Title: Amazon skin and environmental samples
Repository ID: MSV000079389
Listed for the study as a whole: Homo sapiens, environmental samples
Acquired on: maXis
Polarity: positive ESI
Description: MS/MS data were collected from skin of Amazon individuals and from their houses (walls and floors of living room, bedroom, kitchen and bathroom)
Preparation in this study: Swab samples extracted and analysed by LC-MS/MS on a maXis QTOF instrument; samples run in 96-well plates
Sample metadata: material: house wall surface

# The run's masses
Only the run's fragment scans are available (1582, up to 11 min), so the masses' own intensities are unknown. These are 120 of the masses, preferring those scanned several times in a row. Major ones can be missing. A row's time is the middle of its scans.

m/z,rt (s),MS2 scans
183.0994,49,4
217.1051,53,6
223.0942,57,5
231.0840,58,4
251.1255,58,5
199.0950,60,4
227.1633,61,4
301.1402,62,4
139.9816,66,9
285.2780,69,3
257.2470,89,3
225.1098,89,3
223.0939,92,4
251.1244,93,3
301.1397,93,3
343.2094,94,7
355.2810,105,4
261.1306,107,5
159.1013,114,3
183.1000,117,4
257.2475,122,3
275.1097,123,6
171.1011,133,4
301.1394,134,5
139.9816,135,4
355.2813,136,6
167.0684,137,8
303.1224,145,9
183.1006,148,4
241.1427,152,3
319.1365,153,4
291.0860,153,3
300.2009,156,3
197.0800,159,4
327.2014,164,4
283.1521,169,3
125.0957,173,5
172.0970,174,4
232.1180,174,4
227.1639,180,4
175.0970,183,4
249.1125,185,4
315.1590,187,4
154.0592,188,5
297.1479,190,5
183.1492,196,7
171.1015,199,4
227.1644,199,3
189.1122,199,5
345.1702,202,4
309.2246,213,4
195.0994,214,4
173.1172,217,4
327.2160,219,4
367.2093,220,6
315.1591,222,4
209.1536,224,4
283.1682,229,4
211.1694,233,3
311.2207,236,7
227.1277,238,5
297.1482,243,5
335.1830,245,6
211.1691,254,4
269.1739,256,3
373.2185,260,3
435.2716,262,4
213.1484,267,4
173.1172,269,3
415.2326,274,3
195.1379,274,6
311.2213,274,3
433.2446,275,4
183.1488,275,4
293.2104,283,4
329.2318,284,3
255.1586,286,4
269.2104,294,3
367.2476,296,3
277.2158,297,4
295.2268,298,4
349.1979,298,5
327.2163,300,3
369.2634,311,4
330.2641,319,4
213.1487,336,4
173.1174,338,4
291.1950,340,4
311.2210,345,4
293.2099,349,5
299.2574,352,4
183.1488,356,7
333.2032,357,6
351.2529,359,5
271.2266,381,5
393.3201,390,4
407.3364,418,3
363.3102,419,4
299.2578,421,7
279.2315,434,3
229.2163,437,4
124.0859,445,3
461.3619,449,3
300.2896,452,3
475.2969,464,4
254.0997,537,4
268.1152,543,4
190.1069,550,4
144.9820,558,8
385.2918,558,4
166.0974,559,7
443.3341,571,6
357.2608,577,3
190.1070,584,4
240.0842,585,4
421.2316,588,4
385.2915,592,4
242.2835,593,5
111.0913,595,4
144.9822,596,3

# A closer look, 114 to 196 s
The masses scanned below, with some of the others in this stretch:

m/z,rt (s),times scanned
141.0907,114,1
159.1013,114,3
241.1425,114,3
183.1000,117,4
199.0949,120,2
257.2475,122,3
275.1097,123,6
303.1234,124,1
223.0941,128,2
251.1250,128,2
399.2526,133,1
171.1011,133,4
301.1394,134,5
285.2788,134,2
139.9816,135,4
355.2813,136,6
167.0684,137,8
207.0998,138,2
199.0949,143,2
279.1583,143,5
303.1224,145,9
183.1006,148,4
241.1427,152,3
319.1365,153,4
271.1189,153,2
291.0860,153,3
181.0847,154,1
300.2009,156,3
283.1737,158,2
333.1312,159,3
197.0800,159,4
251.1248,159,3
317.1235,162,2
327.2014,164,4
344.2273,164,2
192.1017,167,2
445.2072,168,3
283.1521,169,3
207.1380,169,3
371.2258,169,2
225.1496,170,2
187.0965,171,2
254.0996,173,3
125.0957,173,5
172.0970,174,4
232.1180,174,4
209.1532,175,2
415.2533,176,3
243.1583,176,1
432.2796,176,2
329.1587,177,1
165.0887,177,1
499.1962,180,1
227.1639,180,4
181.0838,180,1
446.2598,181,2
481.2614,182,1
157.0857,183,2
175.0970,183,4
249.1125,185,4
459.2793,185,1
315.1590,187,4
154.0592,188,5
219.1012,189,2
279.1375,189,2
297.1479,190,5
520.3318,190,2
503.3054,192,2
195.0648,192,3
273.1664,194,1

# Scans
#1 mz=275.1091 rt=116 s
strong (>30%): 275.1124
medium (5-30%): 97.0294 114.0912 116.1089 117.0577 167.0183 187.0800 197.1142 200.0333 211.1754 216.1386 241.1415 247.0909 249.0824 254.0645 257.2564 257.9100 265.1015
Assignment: Small ions: 97.0294 C5H5O2+. Formula: undetermined. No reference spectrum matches.

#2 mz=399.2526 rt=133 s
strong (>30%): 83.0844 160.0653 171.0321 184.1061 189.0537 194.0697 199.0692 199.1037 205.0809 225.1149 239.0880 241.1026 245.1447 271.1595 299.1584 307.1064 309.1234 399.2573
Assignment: Ion formula probably C18H40O7P+. This spectrum alone may not be enough to confirm it. Much of the strong signal is not assigned to this ion.

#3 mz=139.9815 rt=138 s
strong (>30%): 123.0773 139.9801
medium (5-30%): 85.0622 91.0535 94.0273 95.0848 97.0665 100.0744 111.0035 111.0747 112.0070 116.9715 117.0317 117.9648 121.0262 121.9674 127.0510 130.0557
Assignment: Formula: undetermined. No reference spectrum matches.

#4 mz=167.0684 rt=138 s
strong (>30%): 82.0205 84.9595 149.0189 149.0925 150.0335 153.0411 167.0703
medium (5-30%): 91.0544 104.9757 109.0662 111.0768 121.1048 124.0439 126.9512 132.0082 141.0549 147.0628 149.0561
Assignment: Precursor loses HF to 147.0628. Formula: undetermined. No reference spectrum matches.

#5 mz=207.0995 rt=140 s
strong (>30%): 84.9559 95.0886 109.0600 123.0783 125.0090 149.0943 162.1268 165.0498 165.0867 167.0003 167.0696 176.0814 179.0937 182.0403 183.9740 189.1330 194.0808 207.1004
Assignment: Ion formula probably C10H16NaO3+. A better scan would help confirm this. Much of the strong signal is not assigned to this ion.

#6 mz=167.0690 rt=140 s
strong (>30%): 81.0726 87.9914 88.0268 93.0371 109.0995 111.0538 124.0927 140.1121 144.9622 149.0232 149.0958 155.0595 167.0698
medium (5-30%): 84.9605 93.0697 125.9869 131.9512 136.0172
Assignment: Small ions: 93.0697 C7H9+. Formula: undetermined. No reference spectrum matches.

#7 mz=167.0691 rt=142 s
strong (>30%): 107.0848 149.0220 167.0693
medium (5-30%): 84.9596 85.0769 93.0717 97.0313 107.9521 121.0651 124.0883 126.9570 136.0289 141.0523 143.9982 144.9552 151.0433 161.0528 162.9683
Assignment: Small ions: 121.0651 C8H9O+, 107.0848 C8H11+, 85.0769 C4H9N2+. Formula: undetermined. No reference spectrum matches.

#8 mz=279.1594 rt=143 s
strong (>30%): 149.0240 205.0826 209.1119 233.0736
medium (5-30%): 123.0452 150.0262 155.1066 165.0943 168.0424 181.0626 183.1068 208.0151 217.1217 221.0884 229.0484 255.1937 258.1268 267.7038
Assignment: Ion C16H23O4+, likely [M+H]+ of C16H22O4; structure open. Much of the strong signal is not assigned to this ion.

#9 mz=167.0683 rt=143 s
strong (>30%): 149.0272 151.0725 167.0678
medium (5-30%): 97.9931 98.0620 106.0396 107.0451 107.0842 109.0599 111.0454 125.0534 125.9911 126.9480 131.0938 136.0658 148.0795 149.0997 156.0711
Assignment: Ion formula probably C7H12NaO3+. Much of the strong signal is not assigned to this ion.

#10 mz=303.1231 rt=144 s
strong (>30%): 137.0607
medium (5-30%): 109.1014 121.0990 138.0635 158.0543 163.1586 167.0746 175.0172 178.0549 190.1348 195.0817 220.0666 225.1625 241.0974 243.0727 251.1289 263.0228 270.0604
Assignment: Ion formula probably C17H19O5+. Much of the strong signal is not assigned to this ion.

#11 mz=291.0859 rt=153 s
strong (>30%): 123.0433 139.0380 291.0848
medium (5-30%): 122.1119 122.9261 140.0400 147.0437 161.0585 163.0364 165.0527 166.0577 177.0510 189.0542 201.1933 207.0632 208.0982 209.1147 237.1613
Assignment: The ion is C15H15O6+. (p = 1.00). Likely class: Flavonoids. Possibly formed in the source.
Fragment ions:
  291.0848 = precursor
  189.0542 = C11H9O3+ (C4H6O3 lost)
  147.0437 = C9H7O2+ (C6H8O4 lost)
  139.0380 = C7H7O3+ (C8H8O3 lost)
  123.0433 = C7H7O2+ (C8H8O4 lost)

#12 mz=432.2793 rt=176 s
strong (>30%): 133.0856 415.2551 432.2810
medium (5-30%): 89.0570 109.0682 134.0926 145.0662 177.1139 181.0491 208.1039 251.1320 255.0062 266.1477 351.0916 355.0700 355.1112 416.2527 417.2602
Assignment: [M+NH4]+ of C18H38O10; a weak lead is Nonaethylene glycol, OCCOCCOCCOCCOCCOCCOCCOCCOCCO or something close to it. This spectrum alone may not be enough to confirm it. (p = 0.51).
Fragment ions:
  432.2810 = precursor
  415.2551 = C18H39O10+ (NH3 lost)
  181.0491 = C9H9O4+
  177.1139 = C11H15NO+•
  133.0856 = C6H13O3+
Structure candidates for C18H38O10 [M+NH4]+, most likely first:
  Nonaethylene glycol, OCCOCCOCCOCCOCCOCCOCCOCCOCCO 48%
  other 52%

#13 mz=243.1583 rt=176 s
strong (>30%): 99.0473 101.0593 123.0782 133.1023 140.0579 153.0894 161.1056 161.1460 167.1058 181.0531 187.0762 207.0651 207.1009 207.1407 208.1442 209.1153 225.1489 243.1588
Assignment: Ion formula probably C13H23O4+. A better scan would help confirm this. Much of the strong signal is not assigned to this ion.

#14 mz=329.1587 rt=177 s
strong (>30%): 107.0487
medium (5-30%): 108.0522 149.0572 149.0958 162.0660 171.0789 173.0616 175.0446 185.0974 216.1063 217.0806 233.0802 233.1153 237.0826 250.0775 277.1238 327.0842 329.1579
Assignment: Ion formula probably C16H25O7+. A better scan would help confirm this.

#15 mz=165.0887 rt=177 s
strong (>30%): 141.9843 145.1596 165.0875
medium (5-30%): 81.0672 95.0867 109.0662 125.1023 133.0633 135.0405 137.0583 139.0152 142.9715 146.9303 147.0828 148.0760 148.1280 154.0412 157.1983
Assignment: Ion formula probably C8H14NaO2+. A better scan would help confirm this.

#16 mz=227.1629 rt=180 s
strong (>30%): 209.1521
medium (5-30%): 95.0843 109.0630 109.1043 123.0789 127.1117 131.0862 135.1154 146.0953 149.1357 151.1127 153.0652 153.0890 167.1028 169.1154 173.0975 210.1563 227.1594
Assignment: The ion is C13H23O3+. A better scan would help confirm this. Much of the strong signal is not assigned to this ion.

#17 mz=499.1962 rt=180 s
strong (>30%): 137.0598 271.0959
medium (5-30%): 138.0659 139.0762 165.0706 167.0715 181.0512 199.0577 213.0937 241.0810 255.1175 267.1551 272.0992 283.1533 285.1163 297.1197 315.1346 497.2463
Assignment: Ion formula probably C27H31O9+. (p = 0.81).
Fragment ions:
  297.1197 = C11H21O9+
  285.1163 = C10H21O9+
  283.1533 = C15H23O5+
  271.0959 = C16H15O4+
  255.1175 = C20H15+
  165.0706 = C13H9+
  139.0762 = C8H11O2+
  137.0598 = C8H9O2+

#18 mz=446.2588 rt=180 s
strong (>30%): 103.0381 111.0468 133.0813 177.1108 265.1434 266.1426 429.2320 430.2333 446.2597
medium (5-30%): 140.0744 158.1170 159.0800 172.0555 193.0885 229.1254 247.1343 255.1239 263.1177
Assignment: Precursor loses NH3 to 429.2320. Small ions: 103.0381 C4H7O3+. Formula: undetermined. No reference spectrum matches.

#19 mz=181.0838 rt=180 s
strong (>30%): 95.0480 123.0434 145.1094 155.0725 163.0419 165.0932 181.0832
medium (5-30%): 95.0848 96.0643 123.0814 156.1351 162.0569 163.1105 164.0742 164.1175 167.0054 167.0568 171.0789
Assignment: Ion formula probably C8H14NaO3+. Much of the strong signal is not assigned to this ion.

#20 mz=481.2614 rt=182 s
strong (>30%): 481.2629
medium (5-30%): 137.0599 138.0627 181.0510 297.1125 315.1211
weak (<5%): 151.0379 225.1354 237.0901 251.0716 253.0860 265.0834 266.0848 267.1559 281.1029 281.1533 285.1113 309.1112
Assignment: Ion formula probably C20H42NaO11+. This ion alone may not settle the call.

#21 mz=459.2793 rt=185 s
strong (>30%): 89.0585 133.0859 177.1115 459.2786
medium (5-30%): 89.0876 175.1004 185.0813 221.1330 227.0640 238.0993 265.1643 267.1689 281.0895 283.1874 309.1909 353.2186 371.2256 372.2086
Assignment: [M+H]+ of C20H42O11, probably decaethylene glycol, OCCOCCOCCOCCOCCOCCOCCOCCOCCOCCO. (p = 0.82). Likely class: Organooxygen compounds.
Fragment ions:
  459.2786 = precursor
  371.2256 = C16H35O9+ (C4H8O2 lost)
  353.2186 = C16H33O8+ (C4H10O3 lost)
  309.1909 = C14H29O7+ (C6H14O4 lost)
  265.1643 = C12H25O6+ (C8H18O5 lost)
  221.1330 = C17H17+
  185.0813 = C9H13O4+
  177.1115 = C8H17O4+
  133.0859 = C6H13O3+
Structure candidates for C20H42O11 [M+H]+, most likely first:
  decaethylene glycol, OCCOCCOCCOCCOCCOCCOCCOCCOCCOCCO 82%
  other 18%

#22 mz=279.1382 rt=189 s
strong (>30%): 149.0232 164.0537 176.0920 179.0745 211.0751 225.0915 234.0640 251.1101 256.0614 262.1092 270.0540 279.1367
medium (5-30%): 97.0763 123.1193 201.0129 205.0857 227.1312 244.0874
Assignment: Ion formula probably C19H19O2+. A better scan would help confirm this. Much of the strong signal is not assigned to this ion.

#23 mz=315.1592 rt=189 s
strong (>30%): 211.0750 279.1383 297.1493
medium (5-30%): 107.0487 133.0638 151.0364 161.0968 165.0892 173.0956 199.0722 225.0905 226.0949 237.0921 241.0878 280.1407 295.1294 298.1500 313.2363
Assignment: [M+H]+ of C19H22O4; a weak lead is Oc1ccc2cc1Oc1ccc(cc1)CCC(O)CC(O)CC2 or something close to it. (p = 0.50).
Fragment ions:
  297.1493 = C19H21O3+ (H2O lost)
  279.1383 = C19H19O2+ (2 H2O lost)
  237.0921 = C16H13O2+
  225.0905 = C15H13O2+ (C4H10O2 lost)
  211.0750 = C14H11O2+ (C5H12O2 lost)
  173.0956 = C12H13O+ (C7H10O3 lost)
  161.0968 = C11H13O+ (C8H10O3 lost)
  133.0638 = C9H9O+ (C10H14O3 lost)
  107.0487 = C7H7O+
Structure candidates for C19H22O4 [M+H]+, most likely first:
  Oc1ccc2cc1Oc1ccc(cc1)CCC(O)CC(O)CC2 32%
  Oc1ccc2cc1Oc1ccc(cc1)CCCCC(O)C(O)C2 (in silico) 4%
  Oc1ccc2cc1Oc1ccc(cc1)C(O)CCCC(O)CC2 4%
  Oc1ccc2cc1Oc1ccc(cc1)C(O)CC(O)CCCC2 3%
  other 57%

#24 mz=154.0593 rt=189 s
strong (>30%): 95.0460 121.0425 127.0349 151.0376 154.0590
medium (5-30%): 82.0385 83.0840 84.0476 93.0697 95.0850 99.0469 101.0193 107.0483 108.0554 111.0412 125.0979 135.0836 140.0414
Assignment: Small ions: 108.0554 C5H6N3+. Formula: undetermined. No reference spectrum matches.

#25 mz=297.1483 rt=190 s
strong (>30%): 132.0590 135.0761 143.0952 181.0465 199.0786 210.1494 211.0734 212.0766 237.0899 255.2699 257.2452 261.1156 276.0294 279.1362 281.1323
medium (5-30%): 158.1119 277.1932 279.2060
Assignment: Ion formula probably C19H21O3+. Much of the strong signal is not assigned to this ion.

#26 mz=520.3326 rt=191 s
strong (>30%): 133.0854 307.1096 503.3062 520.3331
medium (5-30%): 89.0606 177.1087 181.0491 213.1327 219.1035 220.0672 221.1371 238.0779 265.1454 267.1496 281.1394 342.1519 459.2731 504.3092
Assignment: [M+NH4]+ of C22H46O12; a weak lead is undecaethylene glycol, OCCOCCOCCOCCOCCOCCOCCOCCOCCOCCOCCO or something close to it. (p = 0.57).
Fragment ions:
  520.3331 = precursor
  503.3062 = C22H47O12+ (NH3 lost)
  281.1394 = C15H21O5+
  265.1454 = C18H19NO+•
  221.1371 = C10H21O5+
  219.1035 = C16H13N+•
  181.0491 = C9H9O4+
  133.0854 = C6H13O3+
  89.0606 = C4H9O2+
Structure candidates for C22H46O12 [M+NH4]+, most likely first:
  undecaethylene glycol, OCCOCCOCCOCCOCCOCCOCCOCCOCCOCCOCCO 43%
  other 57%

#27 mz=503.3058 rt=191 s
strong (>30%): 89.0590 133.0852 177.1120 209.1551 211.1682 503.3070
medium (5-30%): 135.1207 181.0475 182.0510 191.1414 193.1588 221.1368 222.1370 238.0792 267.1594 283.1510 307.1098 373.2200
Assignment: Appears at about the same time as scan 26, and together they fit one molecule, C22H46O12, as [M+NH4]+ there and [M+H]+ here. [M+H]+ of C22H46O12, probably undecaethylene glycol, OCCOCCOCCOCCOCCOCCOCCOCCOCCOCCOCCO.

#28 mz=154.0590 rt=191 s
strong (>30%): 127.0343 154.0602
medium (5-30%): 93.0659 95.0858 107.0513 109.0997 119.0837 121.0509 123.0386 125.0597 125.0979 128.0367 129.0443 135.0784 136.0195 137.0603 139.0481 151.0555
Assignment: Formula: undetermined. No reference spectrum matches.

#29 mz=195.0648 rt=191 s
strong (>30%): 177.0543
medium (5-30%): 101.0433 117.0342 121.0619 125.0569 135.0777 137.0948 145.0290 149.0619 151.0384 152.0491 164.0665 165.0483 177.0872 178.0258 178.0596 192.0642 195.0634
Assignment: Ion C10H11O4+, likely [M+H]+ of C10H10O4; structure open. (p = 0.85). Likely class: Cinnamic acids and derivatives.
Fragment ions:
  195.0634 = precursor
  177.0543 = C10H9O3+ (H2O lost)
  151.0384 = C8H7O3+ (C2H4O lost)
  145.0290 = C9H5O2+
  117.0342 = C8H5O+ (C2H6O3 lost)

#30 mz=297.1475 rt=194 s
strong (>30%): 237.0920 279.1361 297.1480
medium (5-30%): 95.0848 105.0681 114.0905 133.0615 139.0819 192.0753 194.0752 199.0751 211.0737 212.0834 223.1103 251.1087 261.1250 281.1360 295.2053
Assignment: The ion is C19H21O3+. A better scan would help confirm this.

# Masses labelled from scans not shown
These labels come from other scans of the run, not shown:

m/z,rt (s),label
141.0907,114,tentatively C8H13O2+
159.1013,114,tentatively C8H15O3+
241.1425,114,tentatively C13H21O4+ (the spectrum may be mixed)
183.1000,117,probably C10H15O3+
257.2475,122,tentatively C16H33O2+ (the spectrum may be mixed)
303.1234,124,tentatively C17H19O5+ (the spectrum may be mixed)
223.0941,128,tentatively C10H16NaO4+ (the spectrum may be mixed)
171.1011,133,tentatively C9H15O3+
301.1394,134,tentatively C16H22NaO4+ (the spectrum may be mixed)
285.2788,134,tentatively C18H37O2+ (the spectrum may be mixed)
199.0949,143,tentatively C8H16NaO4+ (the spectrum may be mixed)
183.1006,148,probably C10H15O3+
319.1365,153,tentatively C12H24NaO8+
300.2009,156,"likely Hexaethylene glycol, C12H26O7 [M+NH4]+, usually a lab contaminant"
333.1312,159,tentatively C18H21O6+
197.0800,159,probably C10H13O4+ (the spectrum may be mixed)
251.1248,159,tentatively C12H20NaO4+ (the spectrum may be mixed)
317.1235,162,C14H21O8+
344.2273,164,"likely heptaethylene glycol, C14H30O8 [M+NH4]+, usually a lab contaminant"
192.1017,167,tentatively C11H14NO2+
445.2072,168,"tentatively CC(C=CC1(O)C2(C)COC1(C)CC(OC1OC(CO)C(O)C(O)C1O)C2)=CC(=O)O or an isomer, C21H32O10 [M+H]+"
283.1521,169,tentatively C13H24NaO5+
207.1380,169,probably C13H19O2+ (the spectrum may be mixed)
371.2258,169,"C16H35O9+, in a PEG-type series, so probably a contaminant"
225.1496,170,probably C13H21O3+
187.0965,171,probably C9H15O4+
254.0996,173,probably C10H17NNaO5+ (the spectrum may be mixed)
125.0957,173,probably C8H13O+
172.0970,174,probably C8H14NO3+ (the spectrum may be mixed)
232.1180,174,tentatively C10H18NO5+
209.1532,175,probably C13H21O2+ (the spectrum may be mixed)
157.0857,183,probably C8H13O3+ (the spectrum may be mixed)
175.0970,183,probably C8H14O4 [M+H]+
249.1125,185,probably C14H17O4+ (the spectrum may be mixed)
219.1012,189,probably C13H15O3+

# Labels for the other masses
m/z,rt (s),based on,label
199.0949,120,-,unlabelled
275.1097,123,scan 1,unlabelled
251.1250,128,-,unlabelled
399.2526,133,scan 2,tentatively C18H40O7P+ (the spectrum may be mixed)
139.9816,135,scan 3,unlabelled
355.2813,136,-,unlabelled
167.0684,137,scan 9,tentatively C7H12NaO3+ (the spectrum may be mixed)
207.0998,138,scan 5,tentatively C10H16NaO3+ (the spectrum may be mixed)
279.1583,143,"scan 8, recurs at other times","probably C16H22O4 [M+H]+ (the spectrum may be mixed) (perhaps background, or a peak's tail)"
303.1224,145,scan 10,tentatively C17H19O5+ (the spectrum may be mixed)
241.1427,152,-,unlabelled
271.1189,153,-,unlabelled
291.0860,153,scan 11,C15H15O6+
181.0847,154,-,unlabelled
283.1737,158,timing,"probably [M+H]+ of the molecule that gives 300.2009 (likely Hexaethylene glycol), usually a lab contaminant"
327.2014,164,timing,"probably [M+H]+ of the molecule that gives 344.2273 (likely heptaethylene glycol), usually a lab contaminant"
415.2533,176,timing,"probably [M+H]+ of the molecule that gives 432.2796 (tentatively Nonaethylene glycol or an isomer), usually a lab contaminant"
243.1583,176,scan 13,tentatively C13H23O4+ (the spectrum may be mixed)
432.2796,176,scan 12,"tentatively Nonaethylene glycol or an isomer, C18H38O10 [M+NH4]+, usually a lab contaminant"
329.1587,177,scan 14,tentatively C16H25O7+
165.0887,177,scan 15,tentatively C8H14NaO2+
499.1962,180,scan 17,tentatively C27H31O9+
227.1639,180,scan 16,probably C13H23O3+ (the spectrum may be mixed)
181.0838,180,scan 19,tentatively C8H14NaO3+ (the spectrum may be mixed)
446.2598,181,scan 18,unlabelled
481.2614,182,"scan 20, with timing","probably [M+Na]+ of the molecule that gives 459.2793 (likely decaethylene glycol), usually a lab contaminant"
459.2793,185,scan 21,"likely decaethylene glycol, C20H42O11 [M+H]+, usually a lab contaminant"
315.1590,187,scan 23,"tentatively Oc1ccc2cc1Oc1ccc(cc1)CCC(O)CC(O)CC2 or an isomer, C19H22O4 [M+H]+"
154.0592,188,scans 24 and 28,unlabelled
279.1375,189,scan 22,tentatively C19H19O2+ (the spectrum may be mixed)
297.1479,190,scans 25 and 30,tentatively C19H21O3+ (the spectrum may be mixed)
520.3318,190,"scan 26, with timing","probably [M+NH4]+ of the molecule that gives 503.3054 (likely undecaethylene glycol), usually a lab contaminant"
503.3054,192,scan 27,"likely undecaethylene glycol, C22H46O12 [M+H]+, usually a lab contaminant"
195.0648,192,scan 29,probably C10H10O4 [M+H]+
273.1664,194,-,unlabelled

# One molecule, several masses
- At 156 s, 2 masses probably come from one molecule, likely Hexaethylene glycol (C12H26O7), usually a lab contaminant: 300.2009 [M+NH4]+ and 283.1737 [M+H]+.
- At 164 s, 2 masses probably come from one molecule, likely heptaethylene glycol (C14H30O8), usually a lab contaminant: 344.2273 [M+NH4]+ and 327.2014 [M+H]+.
- At 176 s, 2 masses probably come from one molecule, tentatively Nonaethylene glycol or an isomer (C18H38O10), usually a lab contaminant: 432.2796 [M+NH4]+ and 415.2533 [M+H]+.
- At 185 s, 2 masses probably come from one molecule, likely decaethylene glycol (C20H42O11), usually a lab contaminant: 459.2793 [M+H]+ and 481.2614 [M+Na]+.
- At 192 s, 2 masses probably come from one molecule, likely undecaethylene glycol (C22H46O12), usually a lab contaminant: 503.3054 [M+H]+ and 520.3318 [M+NH4]+.